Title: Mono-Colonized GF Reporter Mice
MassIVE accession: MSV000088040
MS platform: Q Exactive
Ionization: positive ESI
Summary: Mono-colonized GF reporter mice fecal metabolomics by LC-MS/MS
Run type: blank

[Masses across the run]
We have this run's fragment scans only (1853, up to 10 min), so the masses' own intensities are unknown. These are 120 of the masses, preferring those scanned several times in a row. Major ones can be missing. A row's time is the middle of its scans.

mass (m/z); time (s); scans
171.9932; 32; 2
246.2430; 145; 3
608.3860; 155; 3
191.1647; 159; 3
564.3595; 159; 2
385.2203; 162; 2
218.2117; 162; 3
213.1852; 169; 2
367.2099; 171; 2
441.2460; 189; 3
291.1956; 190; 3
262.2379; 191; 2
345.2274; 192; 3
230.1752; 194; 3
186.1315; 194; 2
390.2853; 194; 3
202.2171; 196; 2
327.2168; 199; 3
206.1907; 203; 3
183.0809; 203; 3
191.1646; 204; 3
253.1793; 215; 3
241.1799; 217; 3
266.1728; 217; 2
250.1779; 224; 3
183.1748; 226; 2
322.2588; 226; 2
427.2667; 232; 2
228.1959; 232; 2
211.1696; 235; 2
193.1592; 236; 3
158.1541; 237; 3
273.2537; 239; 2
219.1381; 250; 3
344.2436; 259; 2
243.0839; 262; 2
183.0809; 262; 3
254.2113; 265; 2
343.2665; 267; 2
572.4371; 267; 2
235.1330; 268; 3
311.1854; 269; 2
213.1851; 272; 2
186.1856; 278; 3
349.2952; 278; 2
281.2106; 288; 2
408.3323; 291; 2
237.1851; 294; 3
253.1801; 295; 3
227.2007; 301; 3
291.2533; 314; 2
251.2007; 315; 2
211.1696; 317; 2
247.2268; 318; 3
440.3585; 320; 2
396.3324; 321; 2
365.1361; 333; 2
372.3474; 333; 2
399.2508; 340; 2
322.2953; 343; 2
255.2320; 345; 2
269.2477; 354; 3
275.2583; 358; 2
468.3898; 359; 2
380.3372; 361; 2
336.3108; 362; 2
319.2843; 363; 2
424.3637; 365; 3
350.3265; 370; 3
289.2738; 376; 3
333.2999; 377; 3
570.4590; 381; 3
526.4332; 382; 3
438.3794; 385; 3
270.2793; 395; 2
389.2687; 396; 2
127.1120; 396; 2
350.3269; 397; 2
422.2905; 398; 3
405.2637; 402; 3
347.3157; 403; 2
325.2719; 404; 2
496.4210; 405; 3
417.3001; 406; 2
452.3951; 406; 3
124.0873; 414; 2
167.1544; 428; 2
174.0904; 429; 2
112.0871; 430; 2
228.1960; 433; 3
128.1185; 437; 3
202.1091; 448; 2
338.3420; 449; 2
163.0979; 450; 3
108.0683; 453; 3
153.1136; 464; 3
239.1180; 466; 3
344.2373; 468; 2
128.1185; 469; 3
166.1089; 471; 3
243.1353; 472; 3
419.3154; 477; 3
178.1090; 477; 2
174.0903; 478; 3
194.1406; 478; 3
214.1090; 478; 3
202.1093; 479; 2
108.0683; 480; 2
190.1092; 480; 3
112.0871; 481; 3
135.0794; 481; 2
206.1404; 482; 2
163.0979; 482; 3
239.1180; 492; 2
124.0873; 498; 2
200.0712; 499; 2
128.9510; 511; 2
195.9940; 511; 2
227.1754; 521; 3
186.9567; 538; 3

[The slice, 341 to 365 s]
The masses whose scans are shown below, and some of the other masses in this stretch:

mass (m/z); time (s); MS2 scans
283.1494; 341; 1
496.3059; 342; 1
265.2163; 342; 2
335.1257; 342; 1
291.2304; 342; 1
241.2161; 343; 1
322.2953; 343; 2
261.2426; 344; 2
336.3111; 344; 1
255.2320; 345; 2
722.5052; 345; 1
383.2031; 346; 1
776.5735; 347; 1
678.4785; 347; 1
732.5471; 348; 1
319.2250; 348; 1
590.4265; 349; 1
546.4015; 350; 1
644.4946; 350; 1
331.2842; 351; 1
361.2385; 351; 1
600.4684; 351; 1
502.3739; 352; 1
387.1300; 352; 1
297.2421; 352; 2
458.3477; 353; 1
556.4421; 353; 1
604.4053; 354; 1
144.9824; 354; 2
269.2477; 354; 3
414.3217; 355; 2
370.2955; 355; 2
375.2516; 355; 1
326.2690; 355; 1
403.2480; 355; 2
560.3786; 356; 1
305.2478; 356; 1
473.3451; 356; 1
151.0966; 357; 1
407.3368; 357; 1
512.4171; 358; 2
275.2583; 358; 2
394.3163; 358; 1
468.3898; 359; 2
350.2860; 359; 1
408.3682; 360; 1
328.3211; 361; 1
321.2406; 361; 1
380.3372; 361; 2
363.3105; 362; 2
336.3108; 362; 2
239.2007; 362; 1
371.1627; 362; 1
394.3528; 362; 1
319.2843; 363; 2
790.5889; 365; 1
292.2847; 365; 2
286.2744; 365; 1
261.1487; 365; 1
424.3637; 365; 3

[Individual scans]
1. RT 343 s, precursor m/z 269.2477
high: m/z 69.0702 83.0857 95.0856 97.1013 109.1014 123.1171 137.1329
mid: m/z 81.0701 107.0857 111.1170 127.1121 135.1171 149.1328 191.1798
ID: Likely formula C17H32O2 ([M+H]+, ion C17H33O2+). Confidence 0.86.
Assigned peaks:
191.1798 C14H23+
137.1329 C10H17+
135.1171 C10H15+
127.1121 C8H15O+
123.1171 C9H15+
111.1170 C8H15+
109.1014 C8H13+
107.0857 C8H11+
97.1013 C7H13+
95.0856 C7H11+
83.0857 C6H11+
81.0701 C6H9+
69.0702 C5H9+
Candidates for C17H32O2 [M+H]+, with the chance of each:
CC(O)CC1C(C)(O)CCC2C(C)(C)CCCC21C, p=0.16
other, p=0.84

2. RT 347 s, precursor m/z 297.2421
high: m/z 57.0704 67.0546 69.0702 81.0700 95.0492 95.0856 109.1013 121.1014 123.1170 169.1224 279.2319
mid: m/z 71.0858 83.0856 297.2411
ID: Ion formula C18H33O3+; adduct and structure open. Confidence 1.00.
Assigned peaks:
297.2411 precursor
279.2319 C18H31O2+ (loss of H2O)
169.1224 C10H17O2+
123.1170 C9H15+
109.1013 C8H13+
95.0856 C7H11+
95.0492 C6H7O+
83.0856 C6H11+
81.0700 C6H9+
71.0858 C5H11+
69.0702 C5H9+
67.0546 C5H7+
57.0704 C4H9+

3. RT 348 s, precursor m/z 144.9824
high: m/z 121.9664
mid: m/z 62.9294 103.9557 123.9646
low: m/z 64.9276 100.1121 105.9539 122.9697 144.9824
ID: Reads as inorganic or metal-containing ion. Confidence 0.80.

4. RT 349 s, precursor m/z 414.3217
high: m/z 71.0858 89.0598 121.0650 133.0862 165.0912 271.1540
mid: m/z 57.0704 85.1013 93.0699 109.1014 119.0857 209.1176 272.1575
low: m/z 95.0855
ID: Tentatively nonoxynol 4, CCCCCCCCCc1ccc(OCCOCCOCCOCCO)cc1 or a related isomer (C23H40O5, [M+NH4]+). Confidence 0.51.
Assigned peaks:
271.1540 C14H23O5+
209.1176 C12H17O3+
165.0912 C10H13O2+
121.0650 C8H9O+
119.0857 C9H11+
109.1014 C8H13+
95.0855 C7H11+
93.0699 C7H9+
85.1013 C6H13+
71.0858 C5H11+
57.0704 C4H9+

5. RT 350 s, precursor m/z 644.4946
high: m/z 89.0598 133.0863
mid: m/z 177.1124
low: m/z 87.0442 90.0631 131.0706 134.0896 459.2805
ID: Likely formula C32H66O11 ([M+NH4]+, ion C32H70NO11+). Confidence 0.89. Likely class: Organooxygen compounds.
Assigned peaks:
177.1124 C8H17O4+
133.0863 C6H13O3+
89.0598 C4H9O2+
87.0442 C4H7O2+
Candidates for C32H66O11 [M+NH4]+, with the chance of each:
CCCCCCCCCCCCOCCOCCOCCOCCOCCOCCOCCOCCOCCOCCO, p=0.37
CC(C)CC(C)CC(CC(C)C)OCCOCCOCCOCCOCCOCCOCCOCCOCCOCCO, p=0.06
CCCCCCCCCCC(C)OCCOCCOCCOCCOCCOCCOCCOCCOCCOCCO (in silico), p=0.04
other, p=0.53

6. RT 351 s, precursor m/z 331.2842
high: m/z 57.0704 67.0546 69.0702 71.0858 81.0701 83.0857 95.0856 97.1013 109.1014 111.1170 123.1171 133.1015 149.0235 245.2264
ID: Likely formula C19H38O4 ([M+H]+, ion C19H39O4+). Confidence 0.97. Likely class: Fatty Acyls.
Assigned peaks:
245.2264 C18H29+
133.1015 C10H13+
123.1171 C9H15+
111.1170 C8H15+
109.1014 C8H13+
97.1013 C7H13+
95.0856 C7H11+
83.0857 C6H11+
81.0701 C6H9+
71.0858 C5H11+
69.0702 C5H9+
67.0546 C5H7+
57.0704 C4H9+
Candidates for C19H38O4 [M+H]+, with the chance of each:
methyl 9,18-dihydroxyoctadecanoate, COC(=O)CCCCCCCC(O)CCCCCCCCCO, p=0.18
methyl 10,18-dihydroxyoctadecanoate, COC(=O)CCCCCCCCC(O)CCCCCCCCO, p=0.16
methyl 9,10-dihydroxyoctadecanoate, CCCCCCCCC(O)C(O)CCCCCCCC(=O)OC, p=0.04
other, p=0.62

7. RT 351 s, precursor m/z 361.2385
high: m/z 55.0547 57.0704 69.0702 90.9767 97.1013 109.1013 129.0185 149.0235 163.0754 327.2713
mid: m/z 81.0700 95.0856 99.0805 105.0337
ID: Likely formula C22H32O4 ([M+H]+, ion C22H33O4+). Confidence 0.80.
Assigned peaks:
163.0754 C10H11O2+
149.0235 C8H5O3+
129.0185 C5H5O4+
109.1013 C8H13+
105.0337 C7H5O+
99.0805 C6H11O+
97.1013 C7H13+
95.0856 C7H11+
81.0700 C6H9+
69.0702 C5H9+
57.0704 C4H9+
55.0547 C4H7+

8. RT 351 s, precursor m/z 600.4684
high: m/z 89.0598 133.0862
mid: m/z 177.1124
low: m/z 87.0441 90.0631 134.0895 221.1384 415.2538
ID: Likely Polidocanol, CCCCCCCCCCCCOCCOCCOCCOCCOCCOCCOCCOCCOCCO or a close isomer (C30H62O10, [M+NH4]+). Confidence 0.86. Likely class: Organooxygen compounds.
Assigned peaks:
415.2538 C18H39O10+
177.1124 C8H17O4+
133.0862 C6H13O3+
89.0598 C4H9O2+
87.0441 C4H7O2+

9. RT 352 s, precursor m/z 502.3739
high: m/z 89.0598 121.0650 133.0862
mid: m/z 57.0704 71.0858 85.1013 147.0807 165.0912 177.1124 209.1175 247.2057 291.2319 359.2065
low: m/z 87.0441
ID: Likely formula C27H48O7 ([M+NH4]+, ion C27H52NO7+). Confidence 0.97. Likely class: Benzene and substituted derivatives.
Assigned peaks:
359.2065 C18H31O7+
247.2057 C17H27O+
209.1175 C12H17O3+
165.0912 C10H13O2+
147.0807 C10H11O+
121.0650 C8H9O+
87.0441 C4H7O2+
85.1013 C6H13+
71.0858 C5H11+
57.0704 C4H9+
Candidates for C27H48O7 [M+NH4]+, with the chance of each:
CCCCCCC(C)(C)c1ccc(OCCOCCOCCOCCOCCOCCO)cc1, p=0.21
CCCCCCCCCc1ccc(OCCOCCOCCOCCOCCOCCO)cc1, p=0.14
other, p=0.65

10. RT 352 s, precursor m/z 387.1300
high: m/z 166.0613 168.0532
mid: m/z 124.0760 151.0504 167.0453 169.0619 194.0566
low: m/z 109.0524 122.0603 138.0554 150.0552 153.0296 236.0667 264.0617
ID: Tentatively COc1ccc(N=NC(C(C)=O)C(=O)Nc2ccccc2OC)c([N+](=O)[O-])c1 or a related isomer (C18H18N4O6, [M+H]+). Confidence 0.52.
Assigned peaks:
264.0617 C11H10N3O5+
236.0667 C10H10N3O4+
194.0566 C8H8N3O3+
169.0619 C7H9N2O3+
168.0532 C7H8N2O3+•
167.0453 C7H7N2O3+
166.0613 C7H8N3O2+
153.0296 C6H5N2O3+
151.0504 C7H7N2O2+
150.0552 C8H8NO2+
124.0760 C7H10NO+
122.0603 C7H8NO+
Candidates for C18H18N4O6 [M+H]+, with the chance of each:
COc1ccc(N=NC(C(C)=O)C(=O)Nc2ccccc2OC)c([N+](=O)[O-])c1, p=0.33
COc1cc([N+](=O)[O-])ccc1N=NC(C(C)=O)C(=O)Nc1ccccc1OC, p=0.23
other, p=0.44

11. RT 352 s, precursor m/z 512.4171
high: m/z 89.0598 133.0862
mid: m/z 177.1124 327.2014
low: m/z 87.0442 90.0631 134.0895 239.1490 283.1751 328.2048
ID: Likely formula C26H54O8 ([M+NH4]+, ion C26H58NO8+). Confidence 0.96. Likely class: Organooxygen compounds.
Assigned peaks:
327.2014 C14H31O8+
177.1124 C8H17O4+
133.0862 C6H13O3+
89.0598 C4H9O2+

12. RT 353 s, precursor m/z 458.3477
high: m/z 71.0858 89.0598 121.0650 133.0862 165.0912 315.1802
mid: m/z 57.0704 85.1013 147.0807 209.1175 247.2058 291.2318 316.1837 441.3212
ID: Likely formula C25H44O6 ([M+NH4]+, ion C25H48NO6+). Confidence 0.98. Likely class: Benzene and substituted derivatives.
Assigned peaks:
441.3212 C25H45O6+ (loss of NH3)
315.1802 C16H27O6+
247.2058 C17H27O+
209.1175 C12H17O3+
165.0912 C10H13O2+
147.0807 C10H11O+
121.0650 C8H9O+
85.1013 C6H13+
71.0858 C5H11+
57.0704 C4H9+
Candidates for C25H44O6 [M+NH4]+, with the chance of each:
CCCCCCC(C)(C)c1ccc(OCCOCCOCCOCCOCCO)cc1, p=0.28
CCCCCCCCCc1ccc(OCCOCCOCCOCCOCCO)cc1, p=0.14
other, p=0.58

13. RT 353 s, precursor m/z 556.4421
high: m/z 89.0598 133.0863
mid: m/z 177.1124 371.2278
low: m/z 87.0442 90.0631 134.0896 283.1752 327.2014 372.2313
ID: Likely Octaethylene glycol monododecyl ether, CCCCCCCCCCCCOCCOCCOCCOCCOCCOCCOCCOCCO or a close isomer (C28H58O9, [M+NH4]+). Confidence 0.74. Likely class: Organooxygen compounds.
Assigned peaks:
371.2278 C16H35O9+
177.1124 C8H17O4+
133.0863 C6H13O3+
89.0598 C4H9O2+

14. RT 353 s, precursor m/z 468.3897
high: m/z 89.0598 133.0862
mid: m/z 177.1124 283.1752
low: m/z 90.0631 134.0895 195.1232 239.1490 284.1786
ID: Likely formula C24H50O7 ([M+NH4]+, ion C24H54NO7+). Confidence 0.89. Likely class: Organooxygen compounds.
Assigned peaks:
283.1752 C12H27O7+
Candidates for C24H50O7 [M+NH4]+, with the chance of each:
Hexaethylene glycol monododecyl ether, CCCCCCCCCCCCOCCOCCOCCOCCOCCOCCO, p=0.15
CCCCCCCCCCC(C)OCCOCCOCCOCCOCCOCCO (in silico), p=0.05
CCCCCCCC(CCCC)OCCOCCOCCOCCOCCOCCO, p=0.04
other, p=0.76

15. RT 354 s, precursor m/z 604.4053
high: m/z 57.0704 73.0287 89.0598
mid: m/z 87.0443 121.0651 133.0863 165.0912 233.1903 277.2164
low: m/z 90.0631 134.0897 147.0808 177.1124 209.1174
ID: Likely formula C31H54O10 ([M+NH4]+, ion C31H58NO10+). Confidence 0.76.
Assigned peaks:
277.2164 C18H29O2+
233.1903 C16H25O+
209.1174 C12H17O3+
177.1124 C8H17O4+
165.0912 C10H13O2+
147.0808 C10H11O+
133.0863 C6H13O3+
121.0651 C8H9O+
89.0598 C4H9O2+
87.0443 C4H7O2+
73.0287 C3H5O2+
57.0704 C4H9+
Candidates for C31H54O10 [M+NH4]+, with the chance of each:
CC(C)(C)CC(C)(C)c1ccc(OCCOCCOCCOCCOCCOCCOCCOCCOC=O)cc1 (in silico), p=0.17
other, p=0.83

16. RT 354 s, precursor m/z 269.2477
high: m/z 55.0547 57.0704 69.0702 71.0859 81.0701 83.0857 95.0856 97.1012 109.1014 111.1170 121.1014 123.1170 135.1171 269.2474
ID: Ion formula C17H33O2+; adduct and structure open. Confidence 1.00.
Assigned peaks:
269.2474 precursor
135.1171 C10H15+
123.1170 C9H15+
111.1170 C8H15+
109.1014 C8H13+
97.1012 C7H13+
95.0856 C7H11+
83.0857 C6H11+
81.0701 C6H9+
71.0859 C5H11+
69.0702 C5H9+
57.0704 C4H9+
55.0547 C4H7+

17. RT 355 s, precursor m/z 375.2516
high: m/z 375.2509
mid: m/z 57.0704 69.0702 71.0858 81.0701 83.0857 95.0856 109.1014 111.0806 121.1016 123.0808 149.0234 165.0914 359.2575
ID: Ion formula probably C21H36NaO4+. Another ion of the same compound would help confirm this. Confidence 0.85.
Assigned peaks:
375.2509 precursor
165.0914 C10H13O2+
123.0808 C8H11O+
111.0806 C7H11O+
109.1014 C8H13+
95.0856 C7H11+
83.0857 C6H11+
81.0701 C6H9+
71.0858 C5H11+
69.0702 C5H9+
57.0704 C4H9+

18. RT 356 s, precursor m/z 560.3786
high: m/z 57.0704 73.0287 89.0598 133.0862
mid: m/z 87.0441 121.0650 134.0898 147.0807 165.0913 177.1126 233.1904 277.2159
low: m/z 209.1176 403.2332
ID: Likely formula C29H50O9 ([M+NH4]+, ion C29H54NO9+). Confidence 0.81. Likely class: Benzene and substituted derivatives.
Assigned peaks:
403.2332 C20H35O8+
277.2159 C18H29O2+
233.1904 C16H25O+
209.1176 C12H17O3+
177.1126 C8H17O4+
165.0913 C10H13O2+
147.0807 C10H11O+
133.0862 C6H13O3+
121.0650 C8H9O+
89.0598 C4H9O2+
87.0441 C4H7O2+
73.0287 C3H5O2+
57.0704 C4H9+
Candidates for C29H50O9 [M+NH4]+, with the chance of each:
CC(C)(C)CC(C)(C)c1ccc(OCCOCCOCCOCCOCCOCCOCCOC=O)cc1 (in silico), p=0.16
other, p=0.84

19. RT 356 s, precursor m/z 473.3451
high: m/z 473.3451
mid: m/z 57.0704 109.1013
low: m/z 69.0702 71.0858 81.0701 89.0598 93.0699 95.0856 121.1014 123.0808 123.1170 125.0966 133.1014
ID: Comes out with scan 14, and the two masses fit one molecule, C24H50O7, as [M+NH4]+ there and [M+Na]+ here. So this ion is probably C24H50NaO7+.
Assigned peaks:
473.3451 precursor
133.1014 C10H13+
125.0966 C8H13O+
123.1170 C9H15+
123.0808 C8H11O+
109.1013 C8H13+
95.0856 C7H11+
93.0699 C7H9+
81.0701 C6H9+
71.0858 C5H11+
69.0702 C5H9+
57.0704 C4H9+

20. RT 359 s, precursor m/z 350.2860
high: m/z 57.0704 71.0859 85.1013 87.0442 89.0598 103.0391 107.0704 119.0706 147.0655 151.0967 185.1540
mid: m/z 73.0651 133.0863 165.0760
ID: Low-mass fragments fit 147.0655 C6H11O4+, 133.0863 C6H13O3+, 119.0706 C5H11O3+, 107.0704 C4H11O3+, 103.0391 C4H7O3+, 89.0598 C4H9O2+, 87.0442 C4H7O2+, 85.1013 C6H13+, 73.0651 C4H9O+, 71.0859 C5H11+, 57.0704 C4H9+. Formula: undetermined. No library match.

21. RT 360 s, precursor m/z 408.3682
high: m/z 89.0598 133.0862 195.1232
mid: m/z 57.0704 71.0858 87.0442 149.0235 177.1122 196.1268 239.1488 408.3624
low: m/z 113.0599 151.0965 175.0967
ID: Tentatively 2-[2-[2-(2-tetradecoxyethoxy)ethoxy]ethoxy]ethanol, CCCCCCCCCCCCCCOCCOCCOCCOCCO or a related isomer (C22H46O5, [M+NH4]+). Confidence 0.59. Likely class: Organooxygen compounds.
Assigned peaks:
195.1232 C8H19O5+
175.0967 C8H15O4+
151.0965 C6H15O4+
113.0599 C6H9O2+
87.0442 C4H7O2+
71.0858 C5H11+
57.0704 C4H9+

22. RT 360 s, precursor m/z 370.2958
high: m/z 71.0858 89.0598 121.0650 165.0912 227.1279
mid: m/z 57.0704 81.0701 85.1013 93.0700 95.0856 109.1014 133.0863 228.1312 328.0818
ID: Likely formula C21H36O4 ([M+NH4]+, ion C21H40NO4+). Confidence 0.94. Likely class: Phenol ethers.
Assigned peaks:
227.1279 C12H19O4+
165.0912 C10H13O2+
121.0650 C8H9O+
109.1014 C8H13+
95.0856 C7H11+
93.0700 C7H9+
85.1013 C6H13+
81.0701 C6H9+
71.0858 C5H11+
57.0704 C4H9+

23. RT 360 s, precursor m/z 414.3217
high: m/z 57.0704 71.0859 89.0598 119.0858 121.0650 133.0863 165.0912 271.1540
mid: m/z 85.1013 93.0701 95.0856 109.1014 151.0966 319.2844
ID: Likely formula C23H40O5 ([M+NH4]+, ion C23H44NO5+). Confidence 0.92.
Assigned peaks:
319.2844 C18H39O4+ (loss of C5H5NO)
271.1540 C14H23O5+
165.0912 C10H13O2+
151.0966 C6H15O4+
121.0650 C8H9O+
119.0858 C9H11+
109.1014 C8H13+
95.0856 C7H11+
93.0701 C7H9+
85.1013 C6H13+
71.0859 C5H11+
57.0704 C4H9+
Candidates for C23H40O5 [M+NH4]+, with the chance of each:
nonoxynol 4, CCCCCCCCCc1ccc(OCCOCCOCCOCCO)cc1, p=0.08
CCCCCCC(C)(C)c1ccc(OCCOCCOCCOCCO)cc1, p=0.05
other, p=0.87

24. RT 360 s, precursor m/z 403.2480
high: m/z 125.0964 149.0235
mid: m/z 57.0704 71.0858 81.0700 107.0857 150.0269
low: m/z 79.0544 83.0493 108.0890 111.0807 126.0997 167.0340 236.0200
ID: Likely formula C24H34O5 ([M+H]+, ion C24H35O5+). Confidence 0.86. Likely class: Benzene and substituted derivatives.
Assigned peaks:
167.0340 C8H7O4+
149.0235 C8H5O3+
125.0964 C8H13O+
107.0857 C8H11+
81.0700 C6H9+
71.0858 C5H11+
57.0704 C4H9+

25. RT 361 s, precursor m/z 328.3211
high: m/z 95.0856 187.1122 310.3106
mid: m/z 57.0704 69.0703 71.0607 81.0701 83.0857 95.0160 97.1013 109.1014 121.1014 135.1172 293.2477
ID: Ion formula probably C20H42NO2+. Confidence 0.82.
Assigned peaks:
310.3106 C20H40NO+ (loss of H2O)
135.1172 C10H15+
109.1014 C8H13+
97.1013 C7H13+
95.0856 C7H11+
83.0857 C6H11+
81.0701 C6H9+
69.0703 C5H9+
57.0704 C4H9+

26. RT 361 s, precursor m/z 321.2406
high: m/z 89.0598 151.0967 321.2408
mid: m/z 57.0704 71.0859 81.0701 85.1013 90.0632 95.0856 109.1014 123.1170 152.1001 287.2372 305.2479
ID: Likely formula C18H34O3 ([M+Na]+, ion C18H34NaO3+). Confidence 0.74. Likely class: Fatty Acyls. Another ion of the same compound would help confirm this.
Assigned peaks:
321.2408 precursor
123.1170 C9H15+
109.1014 C8H13+
95.0856 C7H11+
85.1013 C6H13+
81.0701 C6H9+
71.0859 C5H11+
57.0704 C4H9+

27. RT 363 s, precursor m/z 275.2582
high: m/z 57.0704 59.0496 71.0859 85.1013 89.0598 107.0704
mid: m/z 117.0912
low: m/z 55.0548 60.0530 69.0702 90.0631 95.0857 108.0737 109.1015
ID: Likely formula C16H34O3 ([M+H]+, ion C16H35O3+). Confidence 0.95. Likely class: Organooxygen compounds.
Assigned peaks:
117.0912 C6H13O2+
107.0704 C4H11O3+
95.0857 C7H11+
85.1013 C6H13+
71.0859 C5H11+
59.0496 C3H7O+
57.0704 C4H9+
Candidates for C16H34O3 [M+H]+, with the chance of each:
2-(2-dodecoxyethoxy)ethanol, CCCCCCCCCCCCOCCOCCO, p=0.41
3-dodecoxy-2-methoxypropan-1-ol, CCCCCCCCCCCCOCC(CO)OC, p=0.13
6-(6-hydroxy-5,5-dimethylhexoxy)-2,2-dimethylhexan-1-ol, CC(C)(CO)CCCCOCCCCC(C)(C)CO, p=0.04
other, p=0.42

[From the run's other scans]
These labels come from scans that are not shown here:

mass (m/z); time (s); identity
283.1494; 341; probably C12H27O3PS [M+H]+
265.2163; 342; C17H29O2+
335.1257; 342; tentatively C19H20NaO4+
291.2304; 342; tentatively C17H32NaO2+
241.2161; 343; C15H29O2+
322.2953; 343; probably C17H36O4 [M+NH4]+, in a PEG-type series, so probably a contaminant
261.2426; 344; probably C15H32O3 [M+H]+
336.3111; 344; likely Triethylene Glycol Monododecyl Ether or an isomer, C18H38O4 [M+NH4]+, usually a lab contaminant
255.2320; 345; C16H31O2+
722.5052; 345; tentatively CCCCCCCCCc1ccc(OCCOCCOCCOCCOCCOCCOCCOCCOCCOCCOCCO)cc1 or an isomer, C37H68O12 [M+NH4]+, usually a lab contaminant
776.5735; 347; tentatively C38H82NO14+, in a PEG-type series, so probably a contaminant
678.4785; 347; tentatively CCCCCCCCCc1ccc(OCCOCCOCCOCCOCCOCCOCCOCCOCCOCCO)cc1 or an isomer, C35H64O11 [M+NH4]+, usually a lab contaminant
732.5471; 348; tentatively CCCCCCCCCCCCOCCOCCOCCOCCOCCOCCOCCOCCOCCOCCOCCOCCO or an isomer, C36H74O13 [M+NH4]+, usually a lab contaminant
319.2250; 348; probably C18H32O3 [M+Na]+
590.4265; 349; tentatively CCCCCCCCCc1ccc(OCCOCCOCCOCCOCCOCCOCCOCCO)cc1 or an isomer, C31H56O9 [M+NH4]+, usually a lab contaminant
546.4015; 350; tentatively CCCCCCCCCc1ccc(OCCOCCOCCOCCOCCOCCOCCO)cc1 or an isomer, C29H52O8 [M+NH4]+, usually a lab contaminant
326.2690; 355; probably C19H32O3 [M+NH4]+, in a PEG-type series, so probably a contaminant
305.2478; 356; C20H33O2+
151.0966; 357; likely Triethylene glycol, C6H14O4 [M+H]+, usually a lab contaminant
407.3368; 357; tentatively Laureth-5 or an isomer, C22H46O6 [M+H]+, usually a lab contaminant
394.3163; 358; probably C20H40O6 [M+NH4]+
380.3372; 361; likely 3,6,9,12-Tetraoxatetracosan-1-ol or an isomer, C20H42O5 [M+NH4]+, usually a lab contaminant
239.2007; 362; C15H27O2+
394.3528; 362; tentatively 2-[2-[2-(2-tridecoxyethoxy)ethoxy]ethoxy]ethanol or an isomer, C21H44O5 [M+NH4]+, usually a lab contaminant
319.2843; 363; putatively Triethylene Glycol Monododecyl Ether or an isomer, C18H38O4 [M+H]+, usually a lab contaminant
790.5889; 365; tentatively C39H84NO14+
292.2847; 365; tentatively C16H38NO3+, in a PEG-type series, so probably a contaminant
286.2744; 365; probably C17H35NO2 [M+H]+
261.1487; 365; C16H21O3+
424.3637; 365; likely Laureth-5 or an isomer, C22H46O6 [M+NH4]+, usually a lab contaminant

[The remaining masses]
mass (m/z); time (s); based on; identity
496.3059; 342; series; probably a PEG-type polymer or detergent, in a series 44.026 Da apart in neutral mass
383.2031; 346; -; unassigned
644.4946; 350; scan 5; probably C32H66O11 [M+NH4]+, in a PEG-type series, so probably a contaminant
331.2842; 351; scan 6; probably C19H38O4 [M+H]+
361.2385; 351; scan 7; probably C22H32O4 [M+H]+
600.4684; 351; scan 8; likely Polidocanol or an isomer, C30H62O10 [M+NH4]+, usually a lab contaminant
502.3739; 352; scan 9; probably C27H48O7 [M+NH4]+, in a PEG-type series, so probably a contaminant
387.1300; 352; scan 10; tentatively COc1ccc(N=NC(C(C)=O)C(=O)Nc2ccccc2OC)c([N+](=O)[O-])c1 or an isomer, C18H18N4O6 [M+H]+, usually a lab contaminant
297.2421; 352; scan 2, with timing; probably [M+H]+ of the molecule that gives 319.2250 (C18H32O3)
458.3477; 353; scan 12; probably C25H44O6 [M+NH4]+, in a PEG-type series, so probably a contaminant
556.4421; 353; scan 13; likely Octaethylene glycol monododecyl ether or an isomer, C28H58O9 [M+NH4]+, usually a lab contaminant
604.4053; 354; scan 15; probably C31H54O10 [M+NH4]+
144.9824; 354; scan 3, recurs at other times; probably an inorganic or metal-containing ion (perhaps background, or a peak's tail)
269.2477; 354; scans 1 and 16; probably C17H32O2 [M+H]+
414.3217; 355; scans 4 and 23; tentatively nonoxynol 4 or an isomer, C23H40O5 [M+NH4]+, usually a lab contaminant
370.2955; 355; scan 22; probably C21H36O4 [M+NH4]+, in a PEG-type series, so probably a contaminant
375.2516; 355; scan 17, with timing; probably [M+Na]+ of the molecule that gives 370.2955 (C21H36O4), in a PEG-type series, so probably a contaminant
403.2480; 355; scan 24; probably C24H34O5 [M+H]+
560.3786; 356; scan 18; probably C29H50O9 [M+NH4]+
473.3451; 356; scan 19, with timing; probably [M+Na]+ of the molecule that gives 468.3898 (C24H50O7), in a PEG-type series, so probably a contaminant
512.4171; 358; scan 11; probably C26H54O8 [M+NH4]+, in a PEG-type series, so probably a contaminant
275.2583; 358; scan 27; probably C16H34O3 [M+H]+
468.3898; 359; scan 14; probably C24H50O7 [M+NH4]+, in a PEG-type series, so probably a contaminant
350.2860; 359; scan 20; unassigned
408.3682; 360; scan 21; tentatively 2-[2-[2-(2-tetradecoxyethoxy)ethoxy]ethoxy]ethanol or an isomer, C22H46O5 [M+NH4]+, usually a lab contaminant
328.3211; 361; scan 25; tentatively C20H42NO2+
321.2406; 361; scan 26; probably C18H34O3 [M+Na]+
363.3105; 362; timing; probably [M+H]+ of the molecule that gives 380.3372 (likely 3,6,9,12-Tetraoxatetracosan-1-ol or an isomer), usually a lab contaminant
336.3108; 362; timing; probably [M+NH4]+ of the molecule that gives 319.2843 (putatively Triethylene Glycol Monododecyl Ether or an isomer), usually a lab contaminant
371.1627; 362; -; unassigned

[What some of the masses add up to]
- At 348 s, 2 masses probably come from one molecule, C18H32O3: 319.2250 [M+Na]+ and 297.2421 [M+H]+.
- At 355 s, 2 masses probably come from one molecule, C21H36O4, in a PEG-type series, so probably a contaminant: 370.2955 [M+NH4]+ and 375.2516 [M+Na]+.
- At 359 s, 2 masses probably come from one molecule, C24H50O7, in a PEG-type series, so probably a contaminant: 468.3898 [M+NH4]+ and 473.3451 [M+Na]+.
- At 361 s, 2 masses probably come from one molecule, likely 3,6,9,12-Tetraoxatetracosan-1-ol or an isomer (C20H42O5), usually a lab contaminant: 380.3372 [M+NH4]+ and 363.3105 [M+H]+.
- At 363 s, 2 masses probably come from one molecule, putatively Triethylene Glycol Monododecyl Ether or an isomer (C18H38O4), usually a lab contaminant: 319.2843 [M+H]+ and 336.3108 [M+NH4]+.